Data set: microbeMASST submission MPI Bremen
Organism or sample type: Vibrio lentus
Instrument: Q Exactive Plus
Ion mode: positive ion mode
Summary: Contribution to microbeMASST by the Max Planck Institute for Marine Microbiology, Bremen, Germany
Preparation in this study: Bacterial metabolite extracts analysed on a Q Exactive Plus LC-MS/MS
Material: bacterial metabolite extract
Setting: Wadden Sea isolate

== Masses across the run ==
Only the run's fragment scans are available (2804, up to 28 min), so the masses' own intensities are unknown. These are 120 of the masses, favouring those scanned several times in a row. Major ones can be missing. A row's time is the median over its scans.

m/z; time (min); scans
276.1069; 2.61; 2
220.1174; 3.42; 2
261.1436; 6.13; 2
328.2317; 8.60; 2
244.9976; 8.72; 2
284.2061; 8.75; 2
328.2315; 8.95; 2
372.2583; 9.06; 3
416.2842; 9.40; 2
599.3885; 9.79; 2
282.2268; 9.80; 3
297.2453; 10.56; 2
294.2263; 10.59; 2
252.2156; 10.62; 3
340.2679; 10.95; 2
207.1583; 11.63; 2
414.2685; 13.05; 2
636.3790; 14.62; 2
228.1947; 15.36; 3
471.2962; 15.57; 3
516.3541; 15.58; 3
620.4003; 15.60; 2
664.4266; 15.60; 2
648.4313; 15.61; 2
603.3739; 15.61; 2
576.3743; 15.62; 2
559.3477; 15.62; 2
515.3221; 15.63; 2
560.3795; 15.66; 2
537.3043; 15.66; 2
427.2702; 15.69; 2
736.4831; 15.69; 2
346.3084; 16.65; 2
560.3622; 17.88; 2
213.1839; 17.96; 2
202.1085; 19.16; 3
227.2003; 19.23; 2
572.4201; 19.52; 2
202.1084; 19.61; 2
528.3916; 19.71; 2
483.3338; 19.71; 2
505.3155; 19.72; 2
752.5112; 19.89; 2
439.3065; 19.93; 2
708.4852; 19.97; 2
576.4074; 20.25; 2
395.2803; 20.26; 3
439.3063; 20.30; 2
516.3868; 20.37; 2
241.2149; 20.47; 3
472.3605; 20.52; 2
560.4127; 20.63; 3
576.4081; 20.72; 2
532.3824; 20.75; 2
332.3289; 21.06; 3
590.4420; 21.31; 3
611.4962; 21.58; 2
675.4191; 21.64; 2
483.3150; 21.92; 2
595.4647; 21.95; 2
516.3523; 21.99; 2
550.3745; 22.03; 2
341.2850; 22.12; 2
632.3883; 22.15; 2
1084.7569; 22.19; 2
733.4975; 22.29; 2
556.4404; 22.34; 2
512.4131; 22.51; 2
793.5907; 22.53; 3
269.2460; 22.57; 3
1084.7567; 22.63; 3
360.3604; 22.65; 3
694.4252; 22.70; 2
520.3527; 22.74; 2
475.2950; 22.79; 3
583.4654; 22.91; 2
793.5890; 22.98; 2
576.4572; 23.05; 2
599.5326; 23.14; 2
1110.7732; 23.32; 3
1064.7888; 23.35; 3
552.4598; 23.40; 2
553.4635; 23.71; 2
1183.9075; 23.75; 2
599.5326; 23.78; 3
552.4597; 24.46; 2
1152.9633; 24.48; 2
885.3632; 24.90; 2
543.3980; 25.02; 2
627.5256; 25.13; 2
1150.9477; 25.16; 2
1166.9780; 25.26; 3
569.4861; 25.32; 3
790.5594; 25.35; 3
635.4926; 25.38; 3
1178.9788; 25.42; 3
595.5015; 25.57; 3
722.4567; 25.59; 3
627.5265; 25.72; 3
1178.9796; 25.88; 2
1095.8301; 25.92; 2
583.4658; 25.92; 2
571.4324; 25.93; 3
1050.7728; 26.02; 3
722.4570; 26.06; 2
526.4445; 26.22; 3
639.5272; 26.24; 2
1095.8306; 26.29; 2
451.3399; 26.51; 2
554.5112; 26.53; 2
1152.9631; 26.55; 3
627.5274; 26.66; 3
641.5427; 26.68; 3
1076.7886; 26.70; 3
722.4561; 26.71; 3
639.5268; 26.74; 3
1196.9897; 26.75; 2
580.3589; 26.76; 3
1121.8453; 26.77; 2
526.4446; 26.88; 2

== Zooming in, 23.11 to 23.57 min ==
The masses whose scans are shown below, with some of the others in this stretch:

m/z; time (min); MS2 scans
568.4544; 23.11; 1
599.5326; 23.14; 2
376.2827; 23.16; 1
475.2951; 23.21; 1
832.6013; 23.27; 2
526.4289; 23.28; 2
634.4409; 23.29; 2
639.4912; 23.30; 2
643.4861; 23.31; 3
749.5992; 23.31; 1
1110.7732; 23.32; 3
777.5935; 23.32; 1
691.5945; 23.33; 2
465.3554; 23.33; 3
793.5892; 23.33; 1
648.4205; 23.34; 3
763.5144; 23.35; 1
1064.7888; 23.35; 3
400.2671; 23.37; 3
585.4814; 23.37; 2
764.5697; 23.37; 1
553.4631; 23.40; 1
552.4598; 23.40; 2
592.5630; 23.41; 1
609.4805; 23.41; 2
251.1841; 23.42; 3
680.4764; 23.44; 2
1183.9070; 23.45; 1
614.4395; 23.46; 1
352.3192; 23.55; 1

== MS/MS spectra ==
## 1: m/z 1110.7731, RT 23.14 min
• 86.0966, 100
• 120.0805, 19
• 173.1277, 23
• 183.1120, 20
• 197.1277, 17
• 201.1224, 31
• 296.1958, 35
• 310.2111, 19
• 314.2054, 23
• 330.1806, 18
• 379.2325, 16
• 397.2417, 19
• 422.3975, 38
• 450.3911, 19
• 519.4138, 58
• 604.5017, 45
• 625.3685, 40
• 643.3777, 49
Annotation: Small ions: 120.0805 C8H10N+, 86.0966 C5H12N+.

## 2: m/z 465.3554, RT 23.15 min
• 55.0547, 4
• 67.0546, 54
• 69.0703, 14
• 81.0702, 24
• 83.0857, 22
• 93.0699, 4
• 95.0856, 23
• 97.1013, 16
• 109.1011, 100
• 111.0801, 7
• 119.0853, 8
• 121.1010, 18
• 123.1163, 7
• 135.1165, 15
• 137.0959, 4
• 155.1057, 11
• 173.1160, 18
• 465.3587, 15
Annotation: Formula candidates: C28H49O5+, score 0.89. If right, neutral C28H48O5, [M+H]+. Assuming C28H49O5+: peaks explained: 173.1160 C9H17O3+, 155.1057 C9H15O2+, 135.1165 C10H15+, 123.1163 C9H15+, 121.1010 C9H13+, 119.0853 C9H11+, 111.0801 C7H11O+, 109.1011 C8H13+, 97.1013 C7H13+, 95.0856 C7H11+, 93.0699 C7H9+, 83.0857 C6H11+, 81.0702 C6H9+, 69.0703 C5H9+, 67.0546 C5H7+. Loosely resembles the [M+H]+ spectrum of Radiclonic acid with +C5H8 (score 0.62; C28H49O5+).

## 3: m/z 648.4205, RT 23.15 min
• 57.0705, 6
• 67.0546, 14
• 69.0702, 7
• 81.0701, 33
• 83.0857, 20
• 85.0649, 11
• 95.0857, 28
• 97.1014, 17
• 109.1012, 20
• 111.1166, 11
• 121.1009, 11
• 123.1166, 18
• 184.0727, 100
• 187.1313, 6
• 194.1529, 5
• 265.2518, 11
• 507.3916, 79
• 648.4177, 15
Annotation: Tentatively the lipid PE 28:2;O (C33H62NO9P, [M+H]+). Estimated probability 0.50.
Fragment ions: 648.4177 = C33H63NO9P+ (precursor); 507.3916 = C30H53NO5+•; 265.2518 = C18H33O+; 194.1529 = C12H20NO+; 184.0727 = C5H15NO4P+; 123.1166 = C9H15+; 121.1009 = C9H13+; 111.1166 = C8H15+; 109.1012 = C8H13+; 97.1014 = C7H13+; 95.0857 = C7H11+; 85.0649 = C5H9O+; 83.0857 = C6H11+; 81.0701 = C6H9+; 69.0702 = C5H9+; 67.0546 = C5H7+; 57.0705 = C4H9+

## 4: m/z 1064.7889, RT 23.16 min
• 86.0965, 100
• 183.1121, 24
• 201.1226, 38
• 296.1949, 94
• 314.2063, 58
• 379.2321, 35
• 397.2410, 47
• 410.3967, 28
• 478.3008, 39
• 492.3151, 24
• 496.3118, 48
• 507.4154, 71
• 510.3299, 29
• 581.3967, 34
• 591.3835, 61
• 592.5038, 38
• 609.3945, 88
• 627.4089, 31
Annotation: Small ions: 86.0965 C5H12N+.

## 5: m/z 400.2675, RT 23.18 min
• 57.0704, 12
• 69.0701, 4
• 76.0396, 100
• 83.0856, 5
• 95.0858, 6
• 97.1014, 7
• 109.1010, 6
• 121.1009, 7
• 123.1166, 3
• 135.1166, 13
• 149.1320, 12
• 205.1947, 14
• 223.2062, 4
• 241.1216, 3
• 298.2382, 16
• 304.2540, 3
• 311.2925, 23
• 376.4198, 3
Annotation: Ion C21H38NO6+, likely [M+H]+ of C21H37NO6; structure open. Estimated probability 0.91.
Fragment ions: 298.2382 = C17H32NO3+ loss of C4H6O3; 223.2062 = C15H27O+ loss of C6H11NO5; 205.1947 = C15H25+ loss of C6H13NO6; 149.1320 = C11H17+; 135.1166 = C10H15+; 121.1009 = C9H13+; 109.1010 = C8H13+; 97.1014 = C7H13+; 95.0858 = C7H11+; 83.0856 = C6H11+; 76.0396 = C2H6NO2+; 69.0701 = C5H9+; 57.0704 = C4H9+

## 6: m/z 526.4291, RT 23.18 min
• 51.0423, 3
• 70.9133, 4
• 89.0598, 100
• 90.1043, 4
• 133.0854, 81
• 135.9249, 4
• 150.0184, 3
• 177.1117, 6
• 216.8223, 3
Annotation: Ion C27H60NO8+, likely [M+NH4]+ of C27H56O8; structure open. Estimated probability 0.95.
Possible structures for C27H56O8 [M+NH4]+ (probability): CCCCCCCCCCCCCOCCOCCOCCOCCOCCOCCOCCO 19%; CCCCCCCCCCCC(C)OCCOCCOCCOCCOCCOCCOCCO (in silico) 10%; none of these 71%

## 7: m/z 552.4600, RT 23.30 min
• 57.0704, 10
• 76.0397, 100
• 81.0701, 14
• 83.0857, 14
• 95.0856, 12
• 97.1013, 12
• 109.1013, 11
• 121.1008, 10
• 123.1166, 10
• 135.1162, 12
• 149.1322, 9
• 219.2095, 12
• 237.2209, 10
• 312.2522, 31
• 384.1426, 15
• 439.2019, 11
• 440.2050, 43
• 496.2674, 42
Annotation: Ion C33H62NO5+, likely [M+H]+ of C33H61NO5; structure open. Estimated probability 0.97.
Possible structures for C33H61NO5 [M+H]+ (probability): CC(C)CCCCCCCC=CCCC(=O)OC(CCCCCCCCCCC(C)C)CC(=O)NCC(=O)O 18%; 2-[8-[(Z)-pentadec-9-enoyl]oxyhexadecanoylamino]acetic acid, CCCCCC=CCCCCCCCC(=O)OC(CCCCCCCC)CCCCCCC(=O)NCC(=O)O 6%; 2-[8-[(Z)-hexadec-9-enoyl]oxypentadecanoylamino]acetic acid, CCCCCCC=CCCCCCCCC(=O)OC(CCCCCCC)CCCCCCC(=O)NCC(=O)O 3%; none of these 73%
Fragment ions: 312.2522 = C18H34NO3+; 237.2209 = C16H29O+; 219.2095 = C16H27+; 149.1322 = C11H17+; 135.1162 = C10H15+; 123.1166 = C9H15+; 121.1008 = C9H13+; 109.1013 = C8H13+; 97.1013 = C7H13+; 95.0856 = C7H11+; 83.0857 = C6H11+; 81.0701 = C6H9+; 76.0397 = C2H6NO2+; 57.0704 = C4H9+

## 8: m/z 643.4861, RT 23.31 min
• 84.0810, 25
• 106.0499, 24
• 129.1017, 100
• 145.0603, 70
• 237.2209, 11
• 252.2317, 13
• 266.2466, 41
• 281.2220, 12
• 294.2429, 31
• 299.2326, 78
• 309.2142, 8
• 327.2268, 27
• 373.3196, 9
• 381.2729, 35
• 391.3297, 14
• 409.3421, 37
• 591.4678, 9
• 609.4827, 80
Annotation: Best ion formula, uncertain: C35H67N2O8+. Another ion of the same compound would help confirm this. Estimated probability 0.74.
Fragment ions: 409.3421 = C24H45N2O3+; 381.2729 = C21H37N2O4+; 327.2268 = C17H31N2O4+; 299.2326 = C16H31N2O3+; 294.2429 = C18H32NO2+; 281.2220 = C16H29N2O2+; 266.2466 = C17H32NO+; 252.2317 = C16H30NO+; 237.2209 = C16H29O+; 145.0603 = C5H9N2O3+; 129.1017 = C6H13N2O+; 106.0499 = C3H8NO3+; 84.0810 = C5H10N+

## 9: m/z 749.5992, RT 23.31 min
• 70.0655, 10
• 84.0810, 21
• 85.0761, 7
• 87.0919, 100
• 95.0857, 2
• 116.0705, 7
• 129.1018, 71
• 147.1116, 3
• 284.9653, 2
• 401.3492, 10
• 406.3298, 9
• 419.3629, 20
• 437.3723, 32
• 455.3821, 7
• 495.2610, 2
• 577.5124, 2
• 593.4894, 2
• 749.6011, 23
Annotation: Small ions: 129.1018 C6H13N2O+, 116.0705 C5H10NO2+, 87.0919 C4H11N2+, 85.0761 C4H9N2+, 84.0810 C5H10N+, 70.0655 C4H8N+. Formula candidates: C44H81N2O7+, score 0.32.

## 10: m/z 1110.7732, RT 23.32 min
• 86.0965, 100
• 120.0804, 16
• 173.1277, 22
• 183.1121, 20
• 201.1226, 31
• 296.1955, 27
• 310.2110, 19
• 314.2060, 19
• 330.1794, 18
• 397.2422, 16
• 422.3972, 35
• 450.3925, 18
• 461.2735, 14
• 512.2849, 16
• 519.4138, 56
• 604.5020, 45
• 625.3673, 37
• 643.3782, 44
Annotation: Small ions: 120.0804 C8H10N+, 86.0965 C5H12N+.

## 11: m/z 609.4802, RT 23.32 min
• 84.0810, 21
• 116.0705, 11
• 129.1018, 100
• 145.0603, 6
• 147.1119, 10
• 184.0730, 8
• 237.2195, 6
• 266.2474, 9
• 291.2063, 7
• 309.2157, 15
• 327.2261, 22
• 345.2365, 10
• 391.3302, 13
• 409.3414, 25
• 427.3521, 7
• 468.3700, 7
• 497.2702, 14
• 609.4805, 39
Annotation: Ion C35H65N2O6+, likely [M+H]+ of C35H64N2O6; structure open. Estimated probability 0.80.
Fragment ions: 609.4805 = C35H65N2O6+ (precursor); 427.3521 = C24H47N2O4+ loss of C11H18O2; 409.3414 = C24H45N2O3+; 391.3302 = C24H43N2O2+; 327.2261 = C17H31N2O4+; 309.2157 = C17H29N2O3+; 291.2063 = C17H27N2O2+; 266.2474 = C17H32NO+; 147.1119 = C6H15N2O2+; 145.0603 = C5H9N2O3+; 129.1018 = C6H13N2O+; 116.0705 = C5H10NO2+; 84.0810 = C5H10N+

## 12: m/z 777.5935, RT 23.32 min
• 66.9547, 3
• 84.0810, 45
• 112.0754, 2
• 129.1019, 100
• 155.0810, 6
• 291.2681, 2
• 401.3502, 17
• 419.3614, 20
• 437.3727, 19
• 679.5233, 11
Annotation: Small ions: 155.0810 C7H11N2O2+, 129.1019 C6H13N2O+, 84.0810 C5H10N+.

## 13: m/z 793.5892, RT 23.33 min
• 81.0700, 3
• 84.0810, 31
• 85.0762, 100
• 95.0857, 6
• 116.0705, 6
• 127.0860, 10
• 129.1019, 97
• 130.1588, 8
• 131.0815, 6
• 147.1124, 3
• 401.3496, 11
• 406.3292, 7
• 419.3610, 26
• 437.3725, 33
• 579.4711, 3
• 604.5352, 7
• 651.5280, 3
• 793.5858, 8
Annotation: Small ions: 131.0815 C5H11N2O2+, 130.1588 C8H20N+, 129.1019 C6H13N2O+, 116.0705 C5H10NO2+, 95.0857 C7H11+, 85.0762 C4H9N2+, 84.0810 C5H10N+.

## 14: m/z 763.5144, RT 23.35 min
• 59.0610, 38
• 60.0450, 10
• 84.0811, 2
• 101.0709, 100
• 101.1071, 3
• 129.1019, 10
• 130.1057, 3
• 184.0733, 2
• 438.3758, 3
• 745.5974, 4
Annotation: Small ions: 129.1019 C6H13N2O+, 101.0709 C4H9N2O+, 60.0450 C2H6NO+, 59.0610 C2H7N2+.

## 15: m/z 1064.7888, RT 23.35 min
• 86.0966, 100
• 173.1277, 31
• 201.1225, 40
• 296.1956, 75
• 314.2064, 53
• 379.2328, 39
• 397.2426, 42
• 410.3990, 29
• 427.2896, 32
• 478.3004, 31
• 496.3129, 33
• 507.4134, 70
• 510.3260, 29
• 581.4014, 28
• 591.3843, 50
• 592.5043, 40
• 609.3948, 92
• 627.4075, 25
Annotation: Small ions: 86.0966 C5H12N+.

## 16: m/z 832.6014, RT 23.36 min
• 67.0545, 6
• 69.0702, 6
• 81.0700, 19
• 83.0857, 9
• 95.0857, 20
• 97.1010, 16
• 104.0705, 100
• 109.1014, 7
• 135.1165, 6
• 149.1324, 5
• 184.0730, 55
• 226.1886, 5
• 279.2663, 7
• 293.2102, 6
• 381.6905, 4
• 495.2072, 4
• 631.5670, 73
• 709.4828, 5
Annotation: Small ions: 149.1324 C11H17+, 135.1165 C10H15+, 109.1014 C8H13+, 104.0705 C4H10NO2+, 97.1010 C7H13+, 95.0857 C7H11+, 83.0857 C6H11+, 81.0700 C6H9+, 69.0702 C5H9+, 67.0545 C5H7+.

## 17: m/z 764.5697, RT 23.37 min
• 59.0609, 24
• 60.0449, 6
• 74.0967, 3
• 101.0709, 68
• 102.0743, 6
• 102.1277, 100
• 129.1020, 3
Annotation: Small ions: 102.1277 C6H16N+, 101.0709 C4H9N2O+, 60.0449 C2H6NO+, 59.0609 C2H7N2+.

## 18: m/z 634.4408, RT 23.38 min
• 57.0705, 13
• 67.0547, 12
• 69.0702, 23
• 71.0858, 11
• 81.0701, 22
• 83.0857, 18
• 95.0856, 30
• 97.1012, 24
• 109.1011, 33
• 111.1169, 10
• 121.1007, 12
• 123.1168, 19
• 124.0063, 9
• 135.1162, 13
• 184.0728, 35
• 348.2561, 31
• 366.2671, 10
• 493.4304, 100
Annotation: Ion formula C33H65NO8P+; adduct and structure open. Estimated probability 0.99.
Fragment ions: 184.0728 = C5H15NO4P+; 135.1162 = C10H15+; 123.1168 = C9H15+; 121.1007 = C9H13+; 111.1169 = C8H15+; 109.1011 = C8H13+; 97.1012 = C7H13+; 95.0856 = C7H11+; 83.0857 = C6H11+; 81.0701 = C6H9+; 71.0858 = C5H11+; 69.0702 = C5H9+; 67.0547 = C5H7+; 57.0705 = C4H9+

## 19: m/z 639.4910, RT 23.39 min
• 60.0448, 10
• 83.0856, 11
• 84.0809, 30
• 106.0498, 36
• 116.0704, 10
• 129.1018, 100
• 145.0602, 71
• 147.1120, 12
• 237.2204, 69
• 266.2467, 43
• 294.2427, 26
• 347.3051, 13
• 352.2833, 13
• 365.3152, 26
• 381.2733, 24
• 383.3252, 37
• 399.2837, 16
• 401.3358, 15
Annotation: Ion C36H67N2O7+, likely [M+H]+ of C36H66N2O7; structure open. Estimated probability 0.97.
Possible structures for C36H66N2O7 [M+H]+ (probability): CC(C)CCCCCCCC=CCCC(=O)OC(CCCCCCCCCCC(C)C)CC(=O)NCC(=O)NC(CO)C(=O)O 21%; CCCCCC=CCCCCCCCC(=O)OC(CCCCCCCC)CCCCCCC(=O)NCC(=O)NC(CO)C(=O)O 14%; CCCCCCC=CCCCCCCCC(=O)OC(CCCCCCC)CCCCCCC(=O)NCC(=O)NC(CO)C(=O)O 4%; none of these 61%
Fragment ions: 401.3358 = C22H45N2O4+; 399.2837 = C21H39N2O5+; 383.3252 = C22H43N2O3+; 381.2733 = C21H37N2O4+; 365.3152 = C22H41N2O2+; 352.2833 = C21H38NO3+; 347.3051 = C22H39N2O+; 294.2427 = C18H32NO2+; 266.2467 = C17H32NO+; 237.2204 = C16H29O+; 147.1120 = C6H15N2O2+; 145.0602 = C5H9N2O3+; 129.1018 = C6H13N2O+; 116.0704 = C5H10NO2+; 106.0498 = C3H8NO3+; 84.0809 = C5H10N+; 83.0856 = C6H11+; 60.0448 = C2H6NO+

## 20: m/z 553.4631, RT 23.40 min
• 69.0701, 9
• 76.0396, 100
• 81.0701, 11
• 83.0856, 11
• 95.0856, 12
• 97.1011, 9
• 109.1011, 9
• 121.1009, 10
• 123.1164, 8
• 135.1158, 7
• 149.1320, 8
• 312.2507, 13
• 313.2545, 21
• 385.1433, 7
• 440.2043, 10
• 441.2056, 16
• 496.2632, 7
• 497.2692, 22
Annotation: Ion C33H62NO5+, likely [M+H]+ of C33H61NO5; structure open. What was isolated is the M+1 isotope of that ion. Estimated probability 0.84.

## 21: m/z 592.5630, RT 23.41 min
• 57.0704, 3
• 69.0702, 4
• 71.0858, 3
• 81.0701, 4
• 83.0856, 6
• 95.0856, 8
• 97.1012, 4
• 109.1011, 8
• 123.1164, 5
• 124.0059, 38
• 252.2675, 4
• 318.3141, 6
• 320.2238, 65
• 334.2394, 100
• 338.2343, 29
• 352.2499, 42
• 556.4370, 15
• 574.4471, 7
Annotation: Best ion formula, uncertain: C38H74NO3+. Some main peaks are unassigned, so the spectrum may be mixed.

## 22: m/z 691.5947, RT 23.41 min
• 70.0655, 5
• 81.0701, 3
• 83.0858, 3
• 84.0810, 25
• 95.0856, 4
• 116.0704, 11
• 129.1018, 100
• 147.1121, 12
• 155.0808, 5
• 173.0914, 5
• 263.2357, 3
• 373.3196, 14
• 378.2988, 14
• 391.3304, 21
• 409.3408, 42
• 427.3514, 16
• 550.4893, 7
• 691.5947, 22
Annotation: Tentatively CCCCCC=CCC=CCCCCCCCCCC(=O)OC(CCCCCCCC)CCCCCCCC(=O)NC(CCCN)C(=O)O or a related isomer (C42H78N2O5, [M+H]+). This scan alone may not settle the call. Estimated probability 0.52.
Fragment ions: 691.5947 = C42H79N2O5+ (precursor); 427.3514 = C24H47N2O4+; 409.3408 = C24H45N2O3+; 391.3304 = C24H43N2O2+; 378.2988 = C23H40NO3+; 373.3196 = C24H41N2O+; 173.0914 = C7H13N2O3+; 155.0808 = C7H11N2O2+; 147.1121 = C6H15N2O2+; 129.1018 = C6H13N2O+; 116.0704 = C5H10NO2+; 95.0856 = C7H11+; 84.0810 = C5H10N+; 70.0655 = C4H8N+

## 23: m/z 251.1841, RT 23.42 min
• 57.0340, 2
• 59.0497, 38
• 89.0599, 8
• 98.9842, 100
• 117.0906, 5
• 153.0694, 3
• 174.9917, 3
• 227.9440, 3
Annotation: Ion formula C12H27O5+; adduct and structure open. Some main peaks are unassigned, so the spectrum may be mixed.

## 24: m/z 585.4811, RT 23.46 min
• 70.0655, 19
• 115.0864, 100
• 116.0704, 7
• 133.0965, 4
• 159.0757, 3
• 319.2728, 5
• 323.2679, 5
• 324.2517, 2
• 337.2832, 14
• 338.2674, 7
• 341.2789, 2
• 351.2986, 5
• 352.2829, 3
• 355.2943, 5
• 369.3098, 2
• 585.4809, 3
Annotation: Formula candidates: C33H65N2O6+, score 0.77. Assuming C33H65N2O6+: fragments: 355.2943 C20H39N2O3+, 338.2674 C20H36NO3+, 337.2832 C20H37N2O2+, 323.2679 C19H35N2O2+, 319.2728 C20H35N2O+, 133.0965 C5H13N2O2+, 116.0704 C5H10NO2+, 115.0864 C5H11N2O+, 70.0655 C4H8N+.

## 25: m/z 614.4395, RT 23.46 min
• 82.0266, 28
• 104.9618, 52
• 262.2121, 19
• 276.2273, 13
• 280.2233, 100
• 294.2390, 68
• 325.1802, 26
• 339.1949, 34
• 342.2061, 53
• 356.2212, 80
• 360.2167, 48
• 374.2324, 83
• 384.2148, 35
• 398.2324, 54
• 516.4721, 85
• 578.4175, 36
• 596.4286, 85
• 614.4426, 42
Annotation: Best ion formula, uncertain: C32H65NNaO6S+. Estimated probability 0.54.
Possible structures for C32H65NO6S [M+Na]+ (probability): CC(C)CCCCCCCCCCCC(O)C(CS(=O)(=O)O)NC(=O)C(O)CCCCCCCCCCC(C)C 19%; none of these 81%
Fragment ions: 614.4426 = C32H65NNaO6S+ (precursor); 398.2324 = C19H37NNaO4S+; 374.2324 = C17H37NNaO4S+; 360.2167 = C16H35NNaO4S+; 356.2212 = C17H35NNaO3S+; 342.2061 = C16H33NNaO3S+; 339.1949 = C17H32NaO3S+; 294.2390 = C16H33NNaO2+; 280.2233 = C15H31NNaO2+; 104.9618 = H2NaO3S+; 82.0266 = C2H5NNaO+

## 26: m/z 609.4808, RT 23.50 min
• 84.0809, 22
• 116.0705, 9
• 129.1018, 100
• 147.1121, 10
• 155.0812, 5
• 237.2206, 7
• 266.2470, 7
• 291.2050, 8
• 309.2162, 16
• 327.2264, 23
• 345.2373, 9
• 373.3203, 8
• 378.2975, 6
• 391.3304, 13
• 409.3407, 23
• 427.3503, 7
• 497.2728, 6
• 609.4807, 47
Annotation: Ion C35H65N2O6+, likely [M+H]+ of C35H64N2O6; structure open. Estimated probability 0.81.
Fragment ions: 609.4807 = C35H65N2O6+ (precursor); 409.3407 = C24H45N2O3+; 391.3304 = C24H43N2O2+; 373.3203 = C24H41N2O+; 345.2373 = C17H33N2O5+; 327.2264 = C17H31N2O4+; 309.2162 = C17H29N2O3+; 266.2470 = C17H32NO+; 237.2206 = C16H29O+; 155.0812 = C7H11N2O2+; 147.1121 = C6H15N2O2+; 129.1018 = C6H13N2O+; 116.0705 = C5H10NO2+; 84.0809 = C5H10N+

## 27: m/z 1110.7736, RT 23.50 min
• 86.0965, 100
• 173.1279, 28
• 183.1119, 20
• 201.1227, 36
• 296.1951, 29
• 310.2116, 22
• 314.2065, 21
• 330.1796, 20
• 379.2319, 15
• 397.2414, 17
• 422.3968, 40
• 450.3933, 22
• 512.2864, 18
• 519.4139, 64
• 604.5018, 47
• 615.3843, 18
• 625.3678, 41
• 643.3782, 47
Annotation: Small ions: 86.0965 C5H12N+.

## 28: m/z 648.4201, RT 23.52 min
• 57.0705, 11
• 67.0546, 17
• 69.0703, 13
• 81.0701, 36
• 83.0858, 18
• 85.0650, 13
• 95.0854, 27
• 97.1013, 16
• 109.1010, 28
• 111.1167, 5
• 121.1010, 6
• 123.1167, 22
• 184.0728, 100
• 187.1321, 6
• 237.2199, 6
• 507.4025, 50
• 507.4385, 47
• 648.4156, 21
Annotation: Best ion formula, uncertain: C33H63NO9P+. Estimated probability 0.83. Class: Glycerophospholipids.
Fragment ions: 648.4156 = C33H63NO9P+ (precursor); 507.4385 = C32H59O4+ loss of CH4NO5P; 507.4025 = C31H55O5+ loss of C2H8NO4P; 187.1321 = C10H19O3+; 184.0728 = C5H15NO4P+; 123.1167 = C9H15+; 121.1010 = C9H13+; 111.1167 = C8H15+; 109.1010 = C8H13+; 97.1013 = C7H13+; 95.0854 = C7H11+; 85.0650 = C5H9O+; 83.0858 = C6H11+; 81.0701 = C6H9+; 69.0703 = C5H9+; 67.0546 = C5H7+; 57.0705 = C4H9+

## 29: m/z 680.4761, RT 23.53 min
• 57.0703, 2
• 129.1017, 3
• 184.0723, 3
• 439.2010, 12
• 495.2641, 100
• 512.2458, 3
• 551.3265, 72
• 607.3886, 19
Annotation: Tentatively Tris(2,4-di-tert-butylphenyl)phosphate, CC(C)(C)c1ccc(OP(=O)(Oc2ccc(C(C)(C)C)cc2C(C)(C)C)Oc2ccc(C(C)(C)C)cc2C(C)(C)C)c(C(C)(C)C)c1 (C42H63O4P, [M+NH4]+). Estimated probability 0.63.
Possible structures for C42H63O4P [M+NH4]+ (probability): Tris(2,4-di-tert-butylphenyl)phosphate, CC(C)(C)c1ccc(OP(=O)(Oc2ccc(C(C)(C)C)cc2C(C)(C)C)Oc2ccc(C(C)(C)C)cc2C(C)(C)C)c(C(C)(C)C)c1 63%; none of these 37%
Fragment ions: 607.3886 = C38H56O4P+ loss of C4H11N; 551.3265 = C34H48O4P+ loss of C8H19N; 495.2641 = C30H40O4P+ loss of C12H27N; 439.2010 = C26H32O4P+

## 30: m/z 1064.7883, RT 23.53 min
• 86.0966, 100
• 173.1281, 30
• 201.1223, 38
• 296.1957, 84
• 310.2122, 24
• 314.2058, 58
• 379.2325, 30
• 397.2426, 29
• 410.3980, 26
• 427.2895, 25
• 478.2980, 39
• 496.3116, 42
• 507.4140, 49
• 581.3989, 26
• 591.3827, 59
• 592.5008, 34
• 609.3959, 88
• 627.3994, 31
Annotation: Small ions: 173.1281 C8H17N2O2+, 86.0966 C5H12N+.

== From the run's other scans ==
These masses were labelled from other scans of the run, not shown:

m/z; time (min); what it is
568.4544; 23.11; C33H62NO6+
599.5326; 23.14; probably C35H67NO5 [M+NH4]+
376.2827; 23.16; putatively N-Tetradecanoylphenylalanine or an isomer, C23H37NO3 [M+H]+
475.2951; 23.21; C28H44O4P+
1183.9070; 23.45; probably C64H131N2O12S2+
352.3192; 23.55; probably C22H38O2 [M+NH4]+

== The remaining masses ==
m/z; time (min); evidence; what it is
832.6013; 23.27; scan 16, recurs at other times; no label (perhaps background, or a peak's tail)
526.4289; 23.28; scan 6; probably C27H56O8 [M+NH4]+
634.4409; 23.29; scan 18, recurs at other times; C33H65NO8P+ (perhaps background, or a peak's tail)
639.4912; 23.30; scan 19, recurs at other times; probably C36H66N2O7 [M+H]+ (perhaps background, or a peak's tail)
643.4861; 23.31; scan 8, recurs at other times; tentatively C35H67N2O8+ (perhaps background, or a peak's tail)
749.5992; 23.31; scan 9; no label
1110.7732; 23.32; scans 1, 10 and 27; no label
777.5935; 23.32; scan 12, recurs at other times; no label (perhaps background, or a peak's tail)
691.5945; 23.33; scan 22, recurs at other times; tentatively CCCCCC=CCC=CCCCCCCCCCC(=O)OC(CCCCCCCC)CCCCCCCC(=O)NC(CCCN)C(=O)O or an isomer, C42H78N2O5 [M+H]+ (perhaps background, or a peak's tail)
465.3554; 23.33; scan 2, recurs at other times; no label (perhaps background, or a peak's tail)
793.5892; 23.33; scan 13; no label
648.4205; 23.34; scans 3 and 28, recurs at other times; tentatively PE 28:2;O, C33H62NO9P [M+H]+ (perhaps background, or a peak's tail)
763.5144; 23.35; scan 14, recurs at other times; no label (perhaps background, or a peak's tail)
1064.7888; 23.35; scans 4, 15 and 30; no label
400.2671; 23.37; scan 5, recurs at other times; probably C21H37NO6 [M+H]+ (perhaps background, or a peak's tail)
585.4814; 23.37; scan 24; no label
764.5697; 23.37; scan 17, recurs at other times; no label (perhaps background, or a peak's tail)
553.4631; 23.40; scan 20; perhaps an isotope peak of C33H62NO5+
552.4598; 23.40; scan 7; probably C33H61NO5 [M+H]+
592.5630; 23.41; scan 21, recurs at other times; tentatively C38H74NO3+ (the spectrum may be mixed) (perhaps background, or a peak's tail)
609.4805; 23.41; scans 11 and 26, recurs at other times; probably C35H64N2O6 [M+H]+ (perhaps background, or a peak's tail)
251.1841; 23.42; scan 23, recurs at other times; probably C12H27O5+ (the spectrum may be mixed) (perhaps background, or a peak's tail)
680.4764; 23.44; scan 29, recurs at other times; tentatively Tris(2,4-di-tert-butylphenyl)phosphate, C42H63O4P [M+NH4]+, usually a lab contaminant (perhaps background, or a peak's tail)
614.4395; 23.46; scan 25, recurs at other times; tentatively C32H65NNaO6S+ (perhaps background, or a peak's tail)